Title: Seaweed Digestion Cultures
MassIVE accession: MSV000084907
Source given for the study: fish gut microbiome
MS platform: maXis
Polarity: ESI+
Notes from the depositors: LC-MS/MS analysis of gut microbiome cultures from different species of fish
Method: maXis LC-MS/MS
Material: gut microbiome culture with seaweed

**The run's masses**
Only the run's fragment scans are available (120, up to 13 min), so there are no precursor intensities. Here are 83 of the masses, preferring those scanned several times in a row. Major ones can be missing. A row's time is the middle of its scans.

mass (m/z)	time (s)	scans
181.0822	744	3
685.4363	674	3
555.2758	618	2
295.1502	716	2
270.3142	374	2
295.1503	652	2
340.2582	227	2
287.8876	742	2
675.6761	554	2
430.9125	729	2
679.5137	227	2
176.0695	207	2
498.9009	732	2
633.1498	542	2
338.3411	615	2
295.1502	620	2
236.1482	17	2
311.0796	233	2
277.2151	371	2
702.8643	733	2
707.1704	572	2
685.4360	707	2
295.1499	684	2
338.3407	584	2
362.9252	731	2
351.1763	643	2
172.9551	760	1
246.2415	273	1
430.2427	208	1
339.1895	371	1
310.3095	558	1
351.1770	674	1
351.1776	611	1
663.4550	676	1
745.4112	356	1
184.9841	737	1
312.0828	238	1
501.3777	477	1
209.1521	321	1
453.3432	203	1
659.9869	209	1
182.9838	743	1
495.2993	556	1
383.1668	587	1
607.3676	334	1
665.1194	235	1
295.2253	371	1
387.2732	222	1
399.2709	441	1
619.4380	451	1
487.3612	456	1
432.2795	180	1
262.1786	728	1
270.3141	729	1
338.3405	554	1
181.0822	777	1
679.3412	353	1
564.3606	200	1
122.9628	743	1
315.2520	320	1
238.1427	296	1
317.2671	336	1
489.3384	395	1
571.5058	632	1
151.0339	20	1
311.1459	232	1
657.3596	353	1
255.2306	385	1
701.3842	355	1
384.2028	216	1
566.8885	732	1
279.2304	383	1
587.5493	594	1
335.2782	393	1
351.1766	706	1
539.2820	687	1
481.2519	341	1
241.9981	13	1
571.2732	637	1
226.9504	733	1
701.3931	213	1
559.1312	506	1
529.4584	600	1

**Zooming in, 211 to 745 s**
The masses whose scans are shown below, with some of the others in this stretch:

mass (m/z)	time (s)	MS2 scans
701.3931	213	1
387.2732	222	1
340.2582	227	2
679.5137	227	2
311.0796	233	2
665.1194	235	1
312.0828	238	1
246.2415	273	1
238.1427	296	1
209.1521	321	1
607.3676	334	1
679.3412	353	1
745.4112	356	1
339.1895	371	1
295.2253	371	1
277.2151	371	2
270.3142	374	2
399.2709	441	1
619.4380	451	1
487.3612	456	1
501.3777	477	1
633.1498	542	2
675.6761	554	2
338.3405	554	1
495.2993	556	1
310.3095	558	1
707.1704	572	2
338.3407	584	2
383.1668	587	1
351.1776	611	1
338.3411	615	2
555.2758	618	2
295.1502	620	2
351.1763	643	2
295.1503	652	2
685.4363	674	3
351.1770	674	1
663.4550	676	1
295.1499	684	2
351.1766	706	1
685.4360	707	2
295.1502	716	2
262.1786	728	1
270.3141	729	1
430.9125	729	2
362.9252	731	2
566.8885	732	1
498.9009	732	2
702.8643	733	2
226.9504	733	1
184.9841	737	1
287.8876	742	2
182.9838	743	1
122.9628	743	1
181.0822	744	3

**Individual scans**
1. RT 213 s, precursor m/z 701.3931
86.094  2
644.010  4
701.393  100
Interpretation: Ion formula C30H62NaO16+; adduct and structure open. Another ion of the same compound would help confirm this.

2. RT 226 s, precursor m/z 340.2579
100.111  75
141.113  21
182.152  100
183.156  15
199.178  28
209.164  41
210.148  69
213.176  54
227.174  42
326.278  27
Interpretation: Tentative composition C18H34N3O3+. Estimated probability 0.61.
Peaks:
  m/z 227.174 C12H23N2O2+ (loss of C6H11NO)
  m/z 210.148 C12H20NO2+ (loss of C6H14N2O)
  m/z 209.164 C12H21N2O+ (loss of C6H13NO2)
  m/z 100.111 C6H14N+
Possible structures for C18H33N3O3 [M+H]+ (probability):
  0.23 O=C1CCCCCNC(=O)CCCCC(=O)NCCCCCCN1 (in silico)
  0.77 not listed

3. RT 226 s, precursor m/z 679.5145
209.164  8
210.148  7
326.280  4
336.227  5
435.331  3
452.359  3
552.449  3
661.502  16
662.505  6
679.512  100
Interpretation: [M+H]+ of C36H66N6O6; best candidate, uncertain: O=C1CCCCC(=O)NCCCCCCNC(=O)CCCCC(=O)NCCCCCCNC(=O)CCCCC(=O)NCCCCCCN1. Estimated probability 0.60.
Peaks:
  m/z 679.512 precursor
  m/z 661.502 C36H65N6O5+ (loss of H2O)
  m/z 452.359 C24H46N5O3+
  m/z 326.280 C18H36N3O2+
Possible structures for C36H66N6O6 [M+H]+ (probability):
  0.60 O=C1CCCCC(=O)NCCCCCCNC(=O)CCCCC(=O)NCCCCCCNC(=O)CCCCC(=O)NCCCCCCN1
  0.40 not listed

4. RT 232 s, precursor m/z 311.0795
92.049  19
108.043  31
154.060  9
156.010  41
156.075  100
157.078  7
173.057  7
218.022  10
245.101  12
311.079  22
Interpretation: Likely Sulfadimethoxine, COc1cc(NS(=O)(=O)c2ccc(N)cc2)nc(OC)n1 (C12H14N4O4S, [M+H]+).

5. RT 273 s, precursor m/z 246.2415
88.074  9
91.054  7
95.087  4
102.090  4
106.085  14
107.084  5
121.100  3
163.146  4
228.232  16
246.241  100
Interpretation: Ion formula C14H32NO2+; adduct and structure open. This scan alone may not settle the call.

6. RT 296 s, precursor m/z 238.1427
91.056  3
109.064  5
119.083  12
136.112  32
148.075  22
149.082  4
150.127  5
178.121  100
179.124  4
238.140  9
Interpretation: Ion C13H20NO3+, likely [M+H]+ of C13H19NO3; structure open. Estimated probability 0.85.
Peaks:
  m/z 178.121 C11H16NO+ (loss of C2H4O2)
  m/z 150.127 C10H16N+ (loss of C3H4O3)
  m/z 148.075 C9H10NO+ (loss of C4H10O2)
  m/z 136.112 C9H14N+ (loss of C4H6O3)

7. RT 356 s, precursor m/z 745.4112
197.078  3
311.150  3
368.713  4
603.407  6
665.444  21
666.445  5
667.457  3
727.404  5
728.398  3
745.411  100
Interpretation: Neutral losses: H2O to 727.404, HPO3 to 665.444.

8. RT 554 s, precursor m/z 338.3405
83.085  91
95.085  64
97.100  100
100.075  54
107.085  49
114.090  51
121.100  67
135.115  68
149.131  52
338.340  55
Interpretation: Tentative composition C22H44NO+. Estimated probability 0.80.
Peaks:
  m/z 338.340 precursor
  m/z 114.090 C6H12NO+
  m/z 107.085 C8H11+
  m/z 100.075 C5H10NO+
  m/z 97.100 C7H13+
  m/z 95.085 C7H11+
  m/z 83.085 C6H11+

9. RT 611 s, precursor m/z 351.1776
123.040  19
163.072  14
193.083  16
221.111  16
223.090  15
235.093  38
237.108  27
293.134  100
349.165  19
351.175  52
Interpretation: Ion C17H28NaO6+, likely [M+Na]+ of C17H28O6; structure open. Estimated probability 0.81.
Peaks:
  m/z 351.175 precursor
  m/z 293.134 C14H22NaO5+ (loss of C3H6O)
  m/z 237.108 C11H18NaO4+ (loss of C6H10O2)
  m/z 235.093 C11H16NaO4+ (loss of C6H12O2)
  m/z 193.083 C9H14NaO3+ (loss of C8H14O3)
  m/z 163.072 C8H12NaO2+ (loss of C9H16O4)

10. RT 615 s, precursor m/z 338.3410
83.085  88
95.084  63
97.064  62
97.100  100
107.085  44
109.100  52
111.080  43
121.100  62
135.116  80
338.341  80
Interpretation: Ion C22H44NO+, likely [M+H]+ of C22H43NO; structure open. Estimated probability 0.96.
Peaks:
  m/z 338.341 precursor
  m/z 135.116 C10H15+
  m/z 111.080 C7H11O+
  m/z 107.085 C8H11+
  m/z 97.100 C7H13+
  m/z 97.064 C6H9O+
  m/z 95.084 C7H11+
  m/z 83.085 C6H11+

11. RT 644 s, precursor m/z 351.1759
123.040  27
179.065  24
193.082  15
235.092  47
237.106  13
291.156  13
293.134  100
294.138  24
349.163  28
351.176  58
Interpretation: Tentative composition C17H28NaO6+. This scan alone may not settle the call.

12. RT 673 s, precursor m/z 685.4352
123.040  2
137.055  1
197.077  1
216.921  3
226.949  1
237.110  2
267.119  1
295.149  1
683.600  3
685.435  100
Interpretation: Ion formula C42H63NaO4P+; adduct and structure open. Another ion of the same compound would help confirm this.

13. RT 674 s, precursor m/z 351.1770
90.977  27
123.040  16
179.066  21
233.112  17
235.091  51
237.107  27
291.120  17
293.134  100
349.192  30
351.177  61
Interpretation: Tentative composition C17H28NaO6+. This scan alone may not settle the call.

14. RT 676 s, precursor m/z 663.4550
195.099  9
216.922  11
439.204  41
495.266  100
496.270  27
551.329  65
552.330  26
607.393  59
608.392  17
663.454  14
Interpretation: Likely Tris(2,4-di-tert-butylphenyl)phosphate, CC(C)(C)c1ccc(OP(=O)(Oc2ccc(C(C)(C)C)cc2C(C)(C)C)Oc2ccc(C(C)(C)C)cc2C(C)(C)C)c(C(C)(C)C)c1 (C42H63O4P, [M+H]+). Estimated probability 0.80.
Peaks:
  m/z 663.454 precursor
  m/z 607.393 C38H56O4P+ (loss of C4H8)
  m/z 551.329 C34H48O4P+ (loss of C8H16)
  m/z 495.266 C30H40O4P+ (loss of C12H24)
  m/z 439.204 C26H32O4P+
Possible structures for C42H63O4P [M+H]+ (probability):
  0.80 Tris(2,4-di-tert-butylphenyl)phosphate, CC(C)(C)c1ccc(OP(=O)(Oc2ccc(C(C)(C)C)cc2C(C)(C)C)Oc2ccc(C(C)(C)C)cc2C(C)(C)C)c(C(C)(C)C)c1
  0.20 not listed

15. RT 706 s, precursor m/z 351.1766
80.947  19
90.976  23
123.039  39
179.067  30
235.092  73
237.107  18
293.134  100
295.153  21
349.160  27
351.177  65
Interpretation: Tentative composition C17H28NaO6+. This scan alone may not settle the call.

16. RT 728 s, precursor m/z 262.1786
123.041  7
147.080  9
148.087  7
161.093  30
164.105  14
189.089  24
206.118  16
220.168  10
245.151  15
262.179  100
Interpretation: Ion formula C16H24NO2+; adduct and structure open. This scan alone may not settle the call.

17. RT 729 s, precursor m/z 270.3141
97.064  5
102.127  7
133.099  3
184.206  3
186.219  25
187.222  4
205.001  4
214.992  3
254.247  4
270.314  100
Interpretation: Ion formula C18H40N+; adduct and structure open. This scan alone may not settle the call.

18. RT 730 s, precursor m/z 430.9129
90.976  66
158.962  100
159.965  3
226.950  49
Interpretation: Reads as salt cluster ion. Estimated probability 0.80.

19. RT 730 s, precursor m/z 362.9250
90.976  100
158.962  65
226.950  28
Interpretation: Reads as salt cluster ion. Estimated probability 0.94.

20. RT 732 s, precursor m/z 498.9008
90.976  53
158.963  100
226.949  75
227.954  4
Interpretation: Reads as salt cluster ion. Estimated probability 0.96.

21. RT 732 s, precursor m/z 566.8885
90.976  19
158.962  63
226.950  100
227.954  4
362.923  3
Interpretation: Reads as salt cluster ion. Estimated probability 0.80.

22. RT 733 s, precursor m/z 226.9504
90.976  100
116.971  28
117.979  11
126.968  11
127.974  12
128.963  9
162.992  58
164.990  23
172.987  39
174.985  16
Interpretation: Reads as salt cluster ion. Estimated probability 0.95.

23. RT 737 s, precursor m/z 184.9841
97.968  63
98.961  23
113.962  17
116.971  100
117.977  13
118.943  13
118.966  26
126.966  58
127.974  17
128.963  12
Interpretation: Reads as inorganic or metal-containing ion. This scan alone may not settle the call. Estimated probability 0.68.

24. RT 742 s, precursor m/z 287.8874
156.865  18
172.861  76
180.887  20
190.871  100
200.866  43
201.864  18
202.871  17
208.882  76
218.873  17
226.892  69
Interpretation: Reads as inorganic or metal-containing ion. Estimated probability 0.80.

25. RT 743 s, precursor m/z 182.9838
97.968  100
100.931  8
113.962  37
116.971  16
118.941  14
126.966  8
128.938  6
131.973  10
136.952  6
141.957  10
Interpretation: Reads as inorganic or metal-containing ion. Estimated probability 0.80.

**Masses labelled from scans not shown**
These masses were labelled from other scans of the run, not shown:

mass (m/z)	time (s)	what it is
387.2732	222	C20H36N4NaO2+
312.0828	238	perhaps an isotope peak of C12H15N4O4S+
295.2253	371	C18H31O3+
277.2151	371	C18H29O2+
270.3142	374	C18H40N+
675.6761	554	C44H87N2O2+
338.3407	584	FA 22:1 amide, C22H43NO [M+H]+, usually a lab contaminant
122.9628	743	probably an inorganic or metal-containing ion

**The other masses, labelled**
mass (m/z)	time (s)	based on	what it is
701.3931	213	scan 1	probably C30H62NaO16+
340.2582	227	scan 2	tentatively C18H34N3O3+
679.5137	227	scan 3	tentatively O=C1CCCCC(=O)NCCCCCCNC(=O)CCCCC(=O)NCCCCCCNC(=O)CCCCC(=O)NCCCCCCN1, C36H66N6O6 [M+H]+, usually a lab contaminant
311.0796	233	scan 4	likely Sulfadimethoxine, C12H14N4O4S [M+H]+, often an added standard
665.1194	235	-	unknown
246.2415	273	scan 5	probably C14H32NO2+
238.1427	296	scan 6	probably C13H19NO3 [M+H]+
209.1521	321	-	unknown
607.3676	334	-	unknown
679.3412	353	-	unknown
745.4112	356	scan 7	unknown
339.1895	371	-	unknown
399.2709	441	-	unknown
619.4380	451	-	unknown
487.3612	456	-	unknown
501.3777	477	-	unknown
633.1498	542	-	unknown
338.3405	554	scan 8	tentatively C22H44NO+
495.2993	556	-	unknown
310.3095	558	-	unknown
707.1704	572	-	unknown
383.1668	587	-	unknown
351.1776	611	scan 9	probably C17H28O6 [M+Na]+
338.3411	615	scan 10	probably C22H43NO [M+H]+
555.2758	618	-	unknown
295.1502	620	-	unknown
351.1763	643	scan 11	tentatively C17H28NaO6+
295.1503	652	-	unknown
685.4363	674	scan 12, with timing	probably [M+Na]+ of the molecule that gives 663.4550 (likely Tris(2,4-di-tert-butylphenyl)phosphate), usually a lab contaminant
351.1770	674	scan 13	tentatively C17H28NaO6+
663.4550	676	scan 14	likely Tris(2,4-di-tert-butylphenyl)phosphate, C42H63O4P [M+H]+, usually a lab contaminant
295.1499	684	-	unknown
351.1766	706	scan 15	tentatively C17H28NaO6+
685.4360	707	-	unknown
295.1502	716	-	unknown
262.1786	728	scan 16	probably C16H24NO2+
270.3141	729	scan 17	probably C18H40N+
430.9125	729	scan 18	probably a salt cluster ion
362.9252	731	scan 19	probably a salt cluster ion
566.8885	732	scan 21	probably a salt cluster ion
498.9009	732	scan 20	probably a salt cluster ion
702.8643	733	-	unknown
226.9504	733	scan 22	probably a salt cluster ion
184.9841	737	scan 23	probably an inorganic or metal-containing ion
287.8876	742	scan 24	probably an inorganic or metal-containing ion
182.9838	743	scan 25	probably an inorganic or metal-containing ion
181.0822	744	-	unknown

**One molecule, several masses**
- At 676 s, 2 masses probably come from one molecule, likely Tris(2,4-di-tert-butylphenyl)phosphate (C42H63O4P), usually a lab contaminant: 663.4550 [M+H]+ and 685.4363 [M+Na]+.